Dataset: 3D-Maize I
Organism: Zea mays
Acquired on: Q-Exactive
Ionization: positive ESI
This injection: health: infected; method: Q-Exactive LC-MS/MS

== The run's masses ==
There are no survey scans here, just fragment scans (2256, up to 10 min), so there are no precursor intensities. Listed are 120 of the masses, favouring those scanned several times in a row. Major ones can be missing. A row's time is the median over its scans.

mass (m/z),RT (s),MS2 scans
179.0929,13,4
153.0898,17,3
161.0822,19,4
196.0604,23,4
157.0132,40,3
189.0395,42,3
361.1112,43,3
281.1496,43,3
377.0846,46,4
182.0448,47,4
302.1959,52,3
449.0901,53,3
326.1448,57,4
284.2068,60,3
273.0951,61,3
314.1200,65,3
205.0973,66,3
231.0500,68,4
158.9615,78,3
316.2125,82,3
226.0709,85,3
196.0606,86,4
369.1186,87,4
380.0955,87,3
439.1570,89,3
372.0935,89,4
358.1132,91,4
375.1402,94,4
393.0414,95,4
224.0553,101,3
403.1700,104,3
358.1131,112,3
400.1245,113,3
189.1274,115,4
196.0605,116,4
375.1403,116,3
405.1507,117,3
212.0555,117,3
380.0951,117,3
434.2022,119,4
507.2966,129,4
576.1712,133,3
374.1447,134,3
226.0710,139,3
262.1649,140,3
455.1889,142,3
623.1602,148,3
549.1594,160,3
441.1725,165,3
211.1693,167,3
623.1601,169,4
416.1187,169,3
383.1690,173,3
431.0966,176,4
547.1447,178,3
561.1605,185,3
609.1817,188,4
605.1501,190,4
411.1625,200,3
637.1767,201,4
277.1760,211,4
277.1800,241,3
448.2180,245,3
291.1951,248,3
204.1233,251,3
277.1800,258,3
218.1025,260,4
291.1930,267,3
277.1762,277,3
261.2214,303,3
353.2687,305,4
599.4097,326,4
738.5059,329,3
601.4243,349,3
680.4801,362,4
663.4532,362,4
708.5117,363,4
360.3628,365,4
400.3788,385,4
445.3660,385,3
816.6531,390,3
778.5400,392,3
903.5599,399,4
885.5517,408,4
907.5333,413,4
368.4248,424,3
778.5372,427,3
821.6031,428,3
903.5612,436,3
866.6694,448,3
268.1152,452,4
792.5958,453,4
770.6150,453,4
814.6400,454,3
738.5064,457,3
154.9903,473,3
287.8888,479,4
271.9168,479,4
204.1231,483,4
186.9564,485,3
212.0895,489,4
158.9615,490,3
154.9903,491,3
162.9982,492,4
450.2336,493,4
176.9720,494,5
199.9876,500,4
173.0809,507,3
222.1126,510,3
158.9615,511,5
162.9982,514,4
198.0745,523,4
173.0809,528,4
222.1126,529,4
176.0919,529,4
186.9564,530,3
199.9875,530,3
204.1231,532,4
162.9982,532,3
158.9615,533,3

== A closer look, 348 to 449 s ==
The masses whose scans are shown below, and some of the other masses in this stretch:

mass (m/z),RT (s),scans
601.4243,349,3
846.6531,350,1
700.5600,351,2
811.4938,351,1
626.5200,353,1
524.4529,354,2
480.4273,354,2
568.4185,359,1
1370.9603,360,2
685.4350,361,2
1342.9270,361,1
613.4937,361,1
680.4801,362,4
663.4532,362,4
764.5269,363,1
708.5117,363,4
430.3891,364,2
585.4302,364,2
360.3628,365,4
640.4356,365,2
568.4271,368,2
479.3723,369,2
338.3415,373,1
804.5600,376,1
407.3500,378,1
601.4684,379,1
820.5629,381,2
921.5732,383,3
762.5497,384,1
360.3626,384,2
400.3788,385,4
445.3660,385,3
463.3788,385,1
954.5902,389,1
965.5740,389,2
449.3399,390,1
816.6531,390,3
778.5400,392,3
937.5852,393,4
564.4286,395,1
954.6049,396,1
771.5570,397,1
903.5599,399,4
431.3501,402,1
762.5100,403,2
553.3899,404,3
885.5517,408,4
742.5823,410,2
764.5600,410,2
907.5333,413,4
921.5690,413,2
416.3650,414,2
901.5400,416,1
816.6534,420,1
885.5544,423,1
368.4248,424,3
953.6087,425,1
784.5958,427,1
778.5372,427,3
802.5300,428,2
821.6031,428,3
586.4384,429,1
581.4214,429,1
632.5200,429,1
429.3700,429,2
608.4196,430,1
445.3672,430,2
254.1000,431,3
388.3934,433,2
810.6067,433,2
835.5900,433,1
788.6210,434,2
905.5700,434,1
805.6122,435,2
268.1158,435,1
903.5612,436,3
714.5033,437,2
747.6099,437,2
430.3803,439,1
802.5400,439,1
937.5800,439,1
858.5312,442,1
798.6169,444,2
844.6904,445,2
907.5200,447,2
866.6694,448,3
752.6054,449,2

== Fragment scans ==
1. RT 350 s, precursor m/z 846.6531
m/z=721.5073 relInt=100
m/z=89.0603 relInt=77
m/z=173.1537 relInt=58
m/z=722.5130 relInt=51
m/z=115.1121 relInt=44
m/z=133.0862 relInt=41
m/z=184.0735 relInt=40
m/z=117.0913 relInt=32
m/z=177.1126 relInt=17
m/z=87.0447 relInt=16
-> Fragments with one fitting formula: 133.0862 C6H13O3+, 117.0913 C6H13O2+, 115.1121 C7H15O+, 89.0603 C4H9O2+, 87.0447 C4H7O2+. Commonly read as 133.0862 (polyethylene glycol unit), 89.0603 (polyethylene glycol unit), though other structures fit.

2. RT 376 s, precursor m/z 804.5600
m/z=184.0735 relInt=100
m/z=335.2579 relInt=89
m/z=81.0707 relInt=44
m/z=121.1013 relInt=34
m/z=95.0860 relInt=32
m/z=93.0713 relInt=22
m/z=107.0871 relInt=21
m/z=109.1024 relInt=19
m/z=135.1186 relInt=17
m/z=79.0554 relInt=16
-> Fragments with one fitting formula: 121.1013 C9H13+, 95.0860 C7H11+, 81.0707 C6H9+.

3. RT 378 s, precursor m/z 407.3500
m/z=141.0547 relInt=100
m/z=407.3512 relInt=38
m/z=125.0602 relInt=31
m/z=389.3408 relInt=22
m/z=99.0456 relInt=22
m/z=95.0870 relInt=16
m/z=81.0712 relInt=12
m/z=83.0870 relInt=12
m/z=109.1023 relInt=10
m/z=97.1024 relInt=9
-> Neutral losses: H2O to 389.3408. Fragments with one fitting formula: 141.0547 C7H9O3+, 125.0602 C7H9O2+.

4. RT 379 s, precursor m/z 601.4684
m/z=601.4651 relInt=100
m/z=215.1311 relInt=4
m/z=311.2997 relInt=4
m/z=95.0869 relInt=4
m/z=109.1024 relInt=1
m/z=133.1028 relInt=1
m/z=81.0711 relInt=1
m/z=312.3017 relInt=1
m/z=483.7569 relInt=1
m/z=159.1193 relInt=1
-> Tentative composition C32H66NaO8+. This ion alone may not settle the call.

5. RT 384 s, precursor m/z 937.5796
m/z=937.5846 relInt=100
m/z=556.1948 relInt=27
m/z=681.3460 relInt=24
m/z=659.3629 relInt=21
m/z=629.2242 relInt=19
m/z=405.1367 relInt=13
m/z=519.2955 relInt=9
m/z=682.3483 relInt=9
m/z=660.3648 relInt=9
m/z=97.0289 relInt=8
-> Fragments with one fitting formula: 97.0289 C5H5O2+.

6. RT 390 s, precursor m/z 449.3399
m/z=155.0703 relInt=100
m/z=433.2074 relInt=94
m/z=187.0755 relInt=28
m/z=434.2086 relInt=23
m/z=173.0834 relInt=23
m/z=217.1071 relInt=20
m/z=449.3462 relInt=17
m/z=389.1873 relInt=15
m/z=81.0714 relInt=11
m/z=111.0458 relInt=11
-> Tentative composition C29H46NaO2+. This ion alone may not settle the call. Some main peaks are unassigned, so the spectrum may be mixed.

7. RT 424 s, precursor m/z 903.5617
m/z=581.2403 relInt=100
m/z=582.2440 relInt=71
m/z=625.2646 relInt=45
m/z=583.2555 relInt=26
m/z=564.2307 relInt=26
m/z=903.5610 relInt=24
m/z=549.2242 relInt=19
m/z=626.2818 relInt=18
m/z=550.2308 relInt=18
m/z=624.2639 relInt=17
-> C55H75N4O7+; most likely C55H74N4O7 as [M+H]+. No structure assigned. Class: Tetrapyrroles and derivatives. This scan alone may not settle the call.
Possible structures for C55H74N4O7 [M+H]+ (probability): C=Cc1c(C)c2cc3nc(c4c5nc(cc6[nH]c(cc1[nH]2)c(C)c6CC)C(C)=C5C(=O)OC4(O)C(=O)OC)C(CCC(=O)OCC=C(C)CCCC(C)CCCC(C)CCCC(C)C)C3C: 0.15; C=Cc1c(C)c2cc3nc(c4c5nc(cc6[nH]c(cc1[nH]2)c(C)c6CC)C(C)=C5C1(O)OOC41C(=O)OC)C(CCC(=O)OCC=C(C)CCCC(C)CCCC(C)CCCC(C)C)C3C: 0.03; none of these: 0.82
Annotated peaks: 549.2242 = C33H31N3O5+•; 581.2403 = C33H33N4O6+; 583.2555 = C33H35N4O6+; 625.2646 = C35H37N4O7+; 903.5610 = C55H75N4O7+ precursor

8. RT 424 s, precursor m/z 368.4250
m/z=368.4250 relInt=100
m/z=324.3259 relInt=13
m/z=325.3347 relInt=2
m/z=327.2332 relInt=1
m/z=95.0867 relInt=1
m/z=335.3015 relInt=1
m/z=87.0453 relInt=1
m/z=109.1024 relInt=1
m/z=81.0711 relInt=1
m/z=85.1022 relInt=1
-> Tentative composition C25H54N+. This scan alone may not settle the call.

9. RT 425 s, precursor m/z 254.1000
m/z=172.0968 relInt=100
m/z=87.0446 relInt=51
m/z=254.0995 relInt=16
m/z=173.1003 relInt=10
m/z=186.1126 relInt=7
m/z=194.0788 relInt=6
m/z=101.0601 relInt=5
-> [M+Na]+ of C10H17NO5; best candidate, uncertain: 2-[acetyl(2-acetyloxyethyl)amino]ethyl acetate, CC(=O)OCCN(CCOC(C)=O)C(C)=O.
Possible structures for C10H17NO5 [M+Na]+ (probability): 2-[acetyl(2-acetyloxyethyl)amino]ethyl acetate, CC(=O)OCCN(CCOC(C)=O)C(C)=O: 0.65; none of these: 0.35
Annotated peaks: 87.0446 = C4H7O2+ loss of C6H10NNaO3; 101.0601 = C5H9O2+ loss of C5H8NNaO3; 172.0968 = C8H14NO3+ loss of C2H3NaO2; 186.1126 = C9H16NO3+ loss of CHNaO2; 194.0788 = C8H13NNaO3+ loss of C2H4O2; 254.0995 = C10H17NNaO5+ precursor

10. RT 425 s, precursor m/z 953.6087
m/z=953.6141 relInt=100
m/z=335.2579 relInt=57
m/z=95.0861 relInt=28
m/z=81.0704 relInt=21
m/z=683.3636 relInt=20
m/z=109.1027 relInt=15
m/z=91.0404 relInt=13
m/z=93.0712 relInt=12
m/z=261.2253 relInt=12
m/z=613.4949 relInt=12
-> Fragments with one fitting formula: 95.0861 C7H11+, 81.0704 C6H9+.

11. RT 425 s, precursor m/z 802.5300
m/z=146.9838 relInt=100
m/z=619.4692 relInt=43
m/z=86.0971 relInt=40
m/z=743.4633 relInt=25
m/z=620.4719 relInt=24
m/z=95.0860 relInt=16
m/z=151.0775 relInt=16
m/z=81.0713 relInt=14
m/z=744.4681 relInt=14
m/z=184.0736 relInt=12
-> Fragments with one fitting formula: 95.0860 C7H11+, 86.0971 C5H12N+.

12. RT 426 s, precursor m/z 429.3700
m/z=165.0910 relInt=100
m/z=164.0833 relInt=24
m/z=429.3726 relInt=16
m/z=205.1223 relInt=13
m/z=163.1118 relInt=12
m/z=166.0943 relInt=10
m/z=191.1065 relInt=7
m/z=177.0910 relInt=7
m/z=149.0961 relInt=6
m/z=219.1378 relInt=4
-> C29H49O2+; most likely C29H48O2 as [M+H]+. No structure assigned. Class: Prenol lipids.
Annotated peaks: 149.0961 = C10H13O+; 163.1118 = C11H15O+; 164.0833 = C10H12O2+•; 165.0910 = C10H13O2+; 177.0910 = C11H13O2+; 191.1065 = C12H15O2+; 205.1223 = C13H17O2+; 429.3726 = C29H49O2+ precursor

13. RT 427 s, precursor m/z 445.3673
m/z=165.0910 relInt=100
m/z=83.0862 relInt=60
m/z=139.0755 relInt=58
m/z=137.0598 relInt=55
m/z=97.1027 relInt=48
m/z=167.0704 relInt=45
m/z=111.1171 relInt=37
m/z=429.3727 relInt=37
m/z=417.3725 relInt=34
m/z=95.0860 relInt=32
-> Tentative composition C29H49O3+. This scan alone may not settle the call.
Annotated peaks: 83.0862 = C6H11+; 95.0860 = C7H11+; 111.1171 = C8H15+; 137.0598 = C8H9O2+; 139.0755 = C8H11O2+; 165.0910 = C10H13O2+; 167.0704 = C9H11O3+; 417.3725 = C28H49O2+ loss of CO

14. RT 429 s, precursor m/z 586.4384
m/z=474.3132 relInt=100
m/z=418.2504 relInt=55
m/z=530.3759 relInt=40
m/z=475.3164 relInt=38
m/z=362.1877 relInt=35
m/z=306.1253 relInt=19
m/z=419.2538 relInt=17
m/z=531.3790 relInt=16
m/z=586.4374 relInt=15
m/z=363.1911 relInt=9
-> C36H61NO3P+; most likely C36H60NO3P as [M+H]+. No structure assigned. Class: Benzene and substituted derivatives.
Possible structures for C36H60NO3P [M+H]+ (probability): CCCCN(CCCC)P(=O)(Oc1ccc(C(C)(C)C)cc1C(C)(C)C)Oc1ccc(C(C)(C)C)cc1C(C)(C)C (in silico): 0.11; CC(C)(C)c1cc(C(C)(C)C)c(OP(N)(=O)Oc2c(C(C)(C)C)cc(C(C)(C)C)cc2C(C)(C)C)c(C(C)(C)C)c1 (in silico): 0.03; none of these: 0.86
Annotated peaks: 306.1253 = C16H21NO3P+; 362.1877 = C20H29NO3P+; 418.2504 = C24H37NO3P+ loss of C12H24; 474.3132 = C28H45NO3P+ loss of C8H16; 530.3759 = C32H53NO3P+ loss of C4H8; 586.4374 = C36H61NO3P+ precursor

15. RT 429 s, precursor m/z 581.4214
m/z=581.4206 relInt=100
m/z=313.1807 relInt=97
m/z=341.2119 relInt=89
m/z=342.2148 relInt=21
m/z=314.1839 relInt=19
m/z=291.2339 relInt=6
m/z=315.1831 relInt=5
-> Tentative composition C37H57O5+. This scan alone may not settle the call.
Annotated peaks: 313.1807 = C20H25O3+; 341.2119 = C22H29O3+; 581.4206 = C37H57O5+ precursor

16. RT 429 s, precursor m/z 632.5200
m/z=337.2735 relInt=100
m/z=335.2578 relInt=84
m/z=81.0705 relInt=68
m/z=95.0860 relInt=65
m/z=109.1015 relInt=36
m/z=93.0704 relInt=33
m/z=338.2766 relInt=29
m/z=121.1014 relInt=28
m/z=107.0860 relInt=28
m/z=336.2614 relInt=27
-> Ranked ion formulas (unconfirmed): C34H70N3O7+ 0.09. Fragments with one fitting formula: 121.1014 C9H13+, 109.1015 C8H13+, 107.0860 C8H11+, 95.0860 C7H11+, 93.0704 C7H9+, 81.0705 C6H9+.

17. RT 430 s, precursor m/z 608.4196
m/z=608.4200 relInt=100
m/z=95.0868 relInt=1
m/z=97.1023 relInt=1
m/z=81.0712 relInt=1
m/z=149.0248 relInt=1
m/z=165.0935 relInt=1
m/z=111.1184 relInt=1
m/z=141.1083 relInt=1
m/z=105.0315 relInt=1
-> Comes out with scan 14, and together they fit one molecule, C36H60NO3P, as [M+H]+ there and [M+Na]+ here. That would make the ion C36H60NNaO3P+.

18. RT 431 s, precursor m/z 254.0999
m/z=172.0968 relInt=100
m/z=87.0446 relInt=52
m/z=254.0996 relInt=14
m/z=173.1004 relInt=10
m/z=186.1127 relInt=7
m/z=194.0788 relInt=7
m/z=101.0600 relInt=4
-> [M+Na]+ of C10H17NO5; best candidate, uncertain: 2-[acetyl(2-acetyloxyethyl)amino]ethyl acetate, CC(=O)OCCN(CCOC(C)=O)C(C)=O. Class: Carboxylic acids and derivatives.
Possible structures for C10H17NO5 [M+Na]+ (probability): 2-[acetyl(2-acetyloxyethyl)amino]ethyl acetate, CC(=O)OCCN(CCOC(C)=O)C(C)=O: 0.65; none of these: 0.35
Annotated peaks: 87.0446 = C4H7O2+ loss of C6H10NNaO3; 101.0600 = C5H9O2+ loss of C5H8NNaO3; 172.0968 = C8H14NO3+ loss of C2H3NaO2; 186.1127 = C9H16NO3+ loss of CHNaO2; 194.0788 = C8H13NNaO3+ loss of C2H4O2; 254.0996 = C10H17NNaO5+ precursor

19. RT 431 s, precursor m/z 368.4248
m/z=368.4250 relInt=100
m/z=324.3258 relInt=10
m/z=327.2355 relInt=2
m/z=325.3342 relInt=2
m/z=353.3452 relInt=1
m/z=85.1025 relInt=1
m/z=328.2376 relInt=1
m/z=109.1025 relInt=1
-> Tentative composition C25H54N+. This scan alone may not settle the call.

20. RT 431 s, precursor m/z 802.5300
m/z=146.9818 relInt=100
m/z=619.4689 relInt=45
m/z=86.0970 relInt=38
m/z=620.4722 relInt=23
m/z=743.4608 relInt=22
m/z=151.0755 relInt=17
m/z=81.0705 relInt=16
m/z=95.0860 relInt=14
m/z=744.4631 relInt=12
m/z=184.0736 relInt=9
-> Fragments with one fitting formula: 95.0860 C7H11+, 86.0970 C5H12N+, 81.0705 C6H9+.

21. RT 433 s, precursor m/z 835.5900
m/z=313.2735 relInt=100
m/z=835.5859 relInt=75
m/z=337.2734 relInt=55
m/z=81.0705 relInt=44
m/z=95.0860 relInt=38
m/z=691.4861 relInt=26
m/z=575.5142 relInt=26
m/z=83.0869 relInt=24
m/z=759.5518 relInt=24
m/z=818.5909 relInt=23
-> Fragments with one fitting formula: 95.0860 C7H11+, 81.0705 C6H9+.

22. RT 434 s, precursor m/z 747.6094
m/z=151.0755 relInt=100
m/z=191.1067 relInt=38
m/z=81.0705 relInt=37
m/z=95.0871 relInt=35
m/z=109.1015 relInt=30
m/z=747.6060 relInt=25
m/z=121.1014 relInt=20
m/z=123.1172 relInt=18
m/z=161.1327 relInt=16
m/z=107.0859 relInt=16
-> Fragments with one fitting formula: 161.1327 C12H17+, 123.1172 C9H15+, 121.1014 C9H13+, 109.1015 C8H13+, 107.0859 C8H11+, 81.0705 C6H9+.

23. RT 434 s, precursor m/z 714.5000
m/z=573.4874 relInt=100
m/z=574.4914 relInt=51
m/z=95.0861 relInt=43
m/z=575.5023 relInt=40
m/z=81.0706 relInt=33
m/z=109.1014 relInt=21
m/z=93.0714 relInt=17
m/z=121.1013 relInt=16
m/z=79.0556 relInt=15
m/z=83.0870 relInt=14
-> Fragments with one fitting formula: 121.1013 C9H13+, 109.1014 C8H13+, 95.0861 C7H11+, 81.0706 C6H9+.

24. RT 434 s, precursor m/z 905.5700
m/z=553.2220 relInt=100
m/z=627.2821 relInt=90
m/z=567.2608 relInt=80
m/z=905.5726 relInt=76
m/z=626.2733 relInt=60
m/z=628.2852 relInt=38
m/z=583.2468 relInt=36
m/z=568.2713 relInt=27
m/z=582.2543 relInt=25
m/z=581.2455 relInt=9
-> Tentative composition C55H75N4O7+. The selected precursor is its M+2 isotope peak.

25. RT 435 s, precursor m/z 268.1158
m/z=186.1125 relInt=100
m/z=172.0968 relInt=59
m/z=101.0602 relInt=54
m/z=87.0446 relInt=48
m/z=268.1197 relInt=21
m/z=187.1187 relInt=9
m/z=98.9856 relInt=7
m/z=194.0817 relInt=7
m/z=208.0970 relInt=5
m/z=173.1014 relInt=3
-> C11H19NNaO5+; most likely C11H19NO5 as [M+Na]+. No structure assigned. Class: Carboxylic acids and derivatives. This ion alone may not settle the call.
Annotated peaks: 87.0446 = C4H7O2+ loss of C7H12NNaO3; 101.0602 = C5H9O2+ loss of C6H10NNaO3; 172.0968 = C8H14NO3+ loss of C3H5NaO2; 186.1125 = C9H16NO3+ loss of C2H3NaO2; 194.0817 = C10H12NO3+; 208.0970 = C11H14NO3+

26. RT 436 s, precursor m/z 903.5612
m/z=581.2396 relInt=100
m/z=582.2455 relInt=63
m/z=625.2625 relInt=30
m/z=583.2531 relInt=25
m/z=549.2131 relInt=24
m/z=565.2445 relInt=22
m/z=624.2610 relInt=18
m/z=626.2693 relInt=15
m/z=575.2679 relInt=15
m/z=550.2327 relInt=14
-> C55H75N4O7+; most likely C55H74N4O7 as [M+H]+. No structure assigned. Class: Tetrapyrroles and derivatives. This scan alone may not settle the call.
Possible structures for C55H74N4O7 [M+H]+ (probability): C=Cc1c(C)c2cc3nc(c4c5nc(cc6[nH]c(cc1[nH]2)c(C)c6CC)C(C)=C5C(=O)OC4(O)C(=O)OC)C(CCC(=O)OCC=C(C)CCCC(C)CCCC(C)CCCC(C)C)C3C: 0.13; none of these: 0.87
Annotated peaks: 549.2131 = C32H29N4O5+; 550.2327 = C33H32N3O5+; 565.2445 = C33H33N4O5+; 575.2679 = C35H35N4O4+; 581.2396 = C33H33N4O6+; 582.2455 = C33H34N4O6+•; 624.2610 = C35H36N4O7+•

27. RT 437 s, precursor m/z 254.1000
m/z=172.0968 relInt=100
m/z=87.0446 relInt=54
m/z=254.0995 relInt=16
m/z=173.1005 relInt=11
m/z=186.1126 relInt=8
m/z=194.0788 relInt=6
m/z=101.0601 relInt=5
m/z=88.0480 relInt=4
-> [M+Na]+ of C10H17NO5; best candidate, uncertain: 2-[acetyl(2-acetyloxyethyl)amino]ethyl acetate, CC(=O)OCCN(CCOC(C)=O)C(C)=O. Class: Carboxylic acids and derivatives.
Possible structures for C10H17NO5 [M+Na]+ (probability): 2-[acetyl(2-acetyloxyethyl)amino]ethyl acetate, CC(=O)OCCN(CCOC(C)=O)C(C)=O: 0.65; none of these: 0.35
Annotated peaks: 87.0446 = C4H7O2+ loss of C6H10NNaO3; 101.0601 = C5H9O2+ loss of C5H8NNaO3; 172.0968 = C8H14NO3+ loss of C2H3NaO2; 186.1126 = C9H16NO3+ loss of CHNaO2; 194.0788 = C8H13NNaO3+ loss of C2H4O2; 254.0995 = C10H17NNaO5+ precursor

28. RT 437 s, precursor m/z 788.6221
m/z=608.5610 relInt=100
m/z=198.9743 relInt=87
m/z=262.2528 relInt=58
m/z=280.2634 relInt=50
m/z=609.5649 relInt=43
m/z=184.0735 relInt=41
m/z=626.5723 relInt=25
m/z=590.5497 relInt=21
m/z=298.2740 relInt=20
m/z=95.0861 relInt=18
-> Neutral losses: C6H10O5 to 626.5723, C6H12O6 to 608.5610. Fragments with one fitting formula: 95.0861 C7H11+.

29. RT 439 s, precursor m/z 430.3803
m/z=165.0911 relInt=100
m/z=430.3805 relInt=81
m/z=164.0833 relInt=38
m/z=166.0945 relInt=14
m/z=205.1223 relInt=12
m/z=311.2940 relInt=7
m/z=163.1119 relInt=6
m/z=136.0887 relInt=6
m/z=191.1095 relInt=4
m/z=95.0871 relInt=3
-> Ranked ion formulas (unconfirmed): C25H53NO2P+ 0.11. Fragments with one fitting formula: 163.1119 C11H15O+.

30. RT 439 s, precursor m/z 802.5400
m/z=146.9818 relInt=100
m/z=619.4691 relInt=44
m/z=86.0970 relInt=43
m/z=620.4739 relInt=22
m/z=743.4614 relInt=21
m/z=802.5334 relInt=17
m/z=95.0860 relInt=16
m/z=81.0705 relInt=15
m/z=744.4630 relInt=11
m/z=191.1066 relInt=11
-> Probably PC 36:5, C44H78NO8P, as [M+Na]+. This scan alone may not settle the call.
Annotated peaks: 81.0705 = C6H9+; 86.0970 = C5H12N+; 95.0860 = C7H11+; 146.9818 = C2H5NaO4P+; 191.1066 = C12H15O2+; 743.4614 = C41H69NaO8P+ loss of C3H9N; 802.5334 = C44H78NNaO8P+ precursor

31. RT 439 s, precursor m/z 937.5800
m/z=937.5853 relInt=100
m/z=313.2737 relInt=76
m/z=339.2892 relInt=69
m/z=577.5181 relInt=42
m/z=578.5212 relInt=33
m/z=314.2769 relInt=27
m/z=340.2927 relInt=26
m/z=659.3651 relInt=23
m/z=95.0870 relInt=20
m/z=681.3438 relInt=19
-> Unknown.

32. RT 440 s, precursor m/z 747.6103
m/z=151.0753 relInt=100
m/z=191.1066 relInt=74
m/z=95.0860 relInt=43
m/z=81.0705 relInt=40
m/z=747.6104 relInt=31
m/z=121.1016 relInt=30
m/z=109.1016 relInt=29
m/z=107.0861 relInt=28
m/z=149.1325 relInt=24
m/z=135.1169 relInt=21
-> Fragments with one fitting formula: 149.1325 C11H17+, 135.1169 C10H15+, 121.1016 C9H13+, 109.1016 C8H13+, 107.0861 C8H11+, 95.0860 C7H11+, 81.0705 C6H9+.

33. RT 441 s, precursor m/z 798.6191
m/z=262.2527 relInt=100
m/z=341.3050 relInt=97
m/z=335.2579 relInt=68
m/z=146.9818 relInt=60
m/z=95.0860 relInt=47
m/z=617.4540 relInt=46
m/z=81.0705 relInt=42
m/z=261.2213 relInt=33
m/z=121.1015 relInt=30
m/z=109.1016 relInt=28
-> Fragments with one fitting formula: 121.1015 C9H13+, 109.1016 C8H13+, 95.0860 C7H11+, 81.0705 C6H9+.

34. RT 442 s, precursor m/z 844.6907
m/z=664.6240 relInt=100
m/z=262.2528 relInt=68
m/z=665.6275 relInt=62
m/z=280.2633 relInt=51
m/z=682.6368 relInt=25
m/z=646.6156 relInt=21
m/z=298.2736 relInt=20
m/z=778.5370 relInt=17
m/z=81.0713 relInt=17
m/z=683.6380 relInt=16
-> Tentatively the lipid HexCer 42:1;O4 (C48H93NO10, [M+H]+).
Annotated peaks: 262.2528 = C18H32N+; 280.2633 = C18H34NO+; 298.2736 = C18H36NO2+; 646.6156 = C42H80NO3+ loss of C6H14O7; 664.6240 = C42H82NO4+ loss of C6H12O6; 682.6368 = C42H84NO5+ loss of C6H10O5

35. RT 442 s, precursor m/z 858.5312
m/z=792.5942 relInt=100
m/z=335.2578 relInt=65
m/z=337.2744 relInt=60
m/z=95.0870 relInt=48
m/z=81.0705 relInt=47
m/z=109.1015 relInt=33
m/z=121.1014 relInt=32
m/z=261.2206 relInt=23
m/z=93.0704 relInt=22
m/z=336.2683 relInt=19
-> Fragments with one fitting formula: 121.1014 C9H13+, 109.1015 C8H13+, 93.0704 C7H9+, 81.0705 C6H9+.

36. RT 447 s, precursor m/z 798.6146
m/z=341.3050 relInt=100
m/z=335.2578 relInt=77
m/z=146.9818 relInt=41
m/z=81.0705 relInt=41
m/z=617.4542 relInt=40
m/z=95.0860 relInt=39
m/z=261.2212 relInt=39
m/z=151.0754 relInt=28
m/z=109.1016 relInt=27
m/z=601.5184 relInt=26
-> Tentatively the lipid SM 39:5;O3 (C44H81N2O7P, [M+NH4]+). This ion alone may not settle the call.
Annotated peaks: 81.0705 = C6H9+; 95.0860 = C7H11+; 109.1016 = C8H13+; 151.0754 = C9H11O2+; 261.2212 = C18H29O+; 335.2578 = C21H35O3+; 341.3050 = C21H41O3+; 617.4542 = C34H66O7P+ loss of C10H19N3

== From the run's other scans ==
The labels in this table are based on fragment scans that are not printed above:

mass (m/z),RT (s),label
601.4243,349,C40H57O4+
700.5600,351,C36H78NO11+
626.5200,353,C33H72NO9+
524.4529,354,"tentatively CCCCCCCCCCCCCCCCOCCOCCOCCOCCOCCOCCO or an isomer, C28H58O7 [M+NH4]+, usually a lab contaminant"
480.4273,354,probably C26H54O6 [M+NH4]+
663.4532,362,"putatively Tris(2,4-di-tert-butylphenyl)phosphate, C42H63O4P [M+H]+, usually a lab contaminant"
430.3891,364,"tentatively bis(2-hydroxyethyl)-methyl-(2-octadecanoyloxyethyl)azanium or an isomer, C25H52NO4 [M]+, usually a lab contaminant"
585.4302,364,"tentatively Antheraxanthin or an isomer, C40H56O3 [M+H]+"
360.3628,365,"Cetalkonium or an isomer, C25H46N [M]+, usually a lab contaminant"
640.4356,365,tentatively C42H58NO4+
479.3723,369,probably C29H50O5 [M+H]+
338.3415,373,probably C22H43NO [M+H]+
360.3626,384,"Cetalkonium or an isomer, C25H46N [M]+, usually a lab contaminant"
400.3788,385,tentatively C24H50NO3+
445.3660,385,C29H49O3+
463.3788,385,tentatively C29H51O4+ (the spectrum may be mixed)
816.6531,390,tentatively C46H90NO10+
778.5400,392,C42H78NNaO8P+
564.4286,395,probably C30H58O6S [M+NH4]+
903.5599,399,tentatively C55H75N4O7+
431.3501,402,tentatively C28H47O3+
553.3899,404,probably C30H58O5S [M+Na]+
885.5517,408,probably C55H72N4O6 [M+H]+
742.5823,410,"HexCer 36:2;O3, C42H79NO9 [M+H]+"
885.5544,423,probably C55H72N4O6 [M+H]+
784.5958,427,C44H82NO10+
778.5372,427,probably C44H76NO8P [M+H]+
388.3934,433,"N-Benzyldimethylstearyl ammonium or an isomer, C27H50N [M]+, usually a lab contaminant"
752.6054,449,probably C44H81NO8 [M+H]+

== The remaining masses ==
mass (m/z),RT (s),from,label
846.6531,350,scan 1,unknown
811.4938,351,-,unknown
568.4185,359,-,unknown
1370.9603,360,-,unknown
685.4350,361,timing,"probably [M+Na]+ of the molecule that gives 663.4532 (putatively Tris(2,4-di-tert-butylphenyl)phosphate), usually a lab contaminant"
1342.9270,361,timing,"probably [2M+NH4]+ of the molecule that gives 663.4532 (putatively Tris(2,4-di-tert-butylphenyl)phosphate), usually a lab contaminant"
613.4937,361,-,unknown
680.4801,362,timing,"probably [M+NH4]+ of the molecule that gives 663.4532 (putatively Tris(2,4-di-tert-butylphenyl)phosphate), usually a lab contaminant"
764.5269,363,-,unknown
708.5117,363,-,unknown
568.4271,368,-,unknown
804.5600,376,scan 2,unknown
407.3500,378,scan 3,unknown
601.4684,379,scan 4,tentatively C32H66NaO8+
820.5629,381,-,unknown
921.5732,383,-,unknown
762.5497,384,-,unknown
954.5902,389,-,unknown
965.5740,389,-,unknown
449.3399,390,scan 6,tentatively C29H46NaO2+ (the spectrum may be mixed)
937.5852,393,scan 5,unknown
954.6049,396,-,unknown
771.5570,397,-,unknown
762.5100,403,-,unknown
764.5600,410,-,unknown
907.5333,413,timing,probably [M+Na]+ of the molecule that gives 885.5517 (C55H72N4O6)
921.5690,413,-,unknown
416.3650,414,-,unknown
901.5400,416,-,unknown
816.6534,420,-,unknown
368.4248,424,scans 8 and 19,tentatively C25H54N+
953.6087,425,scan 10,unknown
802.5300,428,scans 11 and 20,unknown
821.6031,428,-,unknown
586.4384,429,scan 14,probably C36H60NO3P [M+H]+
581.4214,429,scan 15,tentatively C37H57O5+
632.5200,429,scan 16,unknown
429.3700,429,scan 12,probably C29H48O2 [M+H]+
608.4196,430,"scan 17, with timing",probably [M+Na]+ of the molecule that gives 586.4384 (C36H60NO3P)
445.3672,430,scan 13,tentatively C29H49O3+
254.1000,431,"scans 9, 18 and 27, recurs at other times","tentatively 2-[acetyl(2-acetyloxyethyl)amino]ethyl acetate, C10H17NO5 [M+Na]+, usually a lab contaminant (perhaps background, or a peak's tail)"
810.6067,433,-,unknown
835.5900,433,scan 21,unknown
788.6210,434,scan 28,unknown
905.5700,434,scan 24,perhaps an isotope peak of C55H75N4O7+
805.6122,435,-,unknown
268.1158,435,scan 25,probably C11H19NO5 [M+Na]+
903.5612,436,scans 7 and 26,probably C55H74N4O7 [M+H]+
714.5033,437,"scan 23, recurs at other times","unknown (perhaps background, or a peak's tail)"
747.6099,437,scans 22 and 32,unknown
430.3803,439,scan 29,unknown
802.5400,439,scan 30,"likely PC 36:5, C44H78NO8P [M+Na]+"
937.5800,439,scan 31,unknown
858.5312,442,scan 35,unknown
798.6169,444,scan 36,"tentatively SM 39:5;O3, C44H81N2O7P [M+NH4]+"
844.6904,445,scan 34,"tentatively HexCer 42:1;O4, C48H93NO10 [M+H]+"
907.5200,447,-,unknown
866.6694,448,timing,probably [M+Na]+ of the molecule that gives 844.6904 (tentatively HexCer 42:1;O4)

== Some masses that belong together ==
- At 362 s, 4 masses probably come from one molecule, putatively Tris(2,4-di-tert-butylphenyl)phosphate (C42H63O4P), usually a lab contaminant: 663.4532 [M+H]+, 685.4350 [M+Na]+, 680.4801 [M+NH4]+ and 1342.9270 [2M+NH4]+.
- At 408 s, 2 masses probably come from one molecule, C55H72N4O6: 885.5517 [M+H]+ and 907.5333 [M+Na]+.
- At 429 s, 2 masses probably come from one molecule, C36H60NO3P: 586.4384 [M+H]+ and 608.4196 [M+Na]+.
- At 445 s, 2 masses probably come from one molecule, tentatively HexCer 42:1;O4 (C48H93NO10): 844.6904 [M+H]+ and 866.6694 [M+Na]+.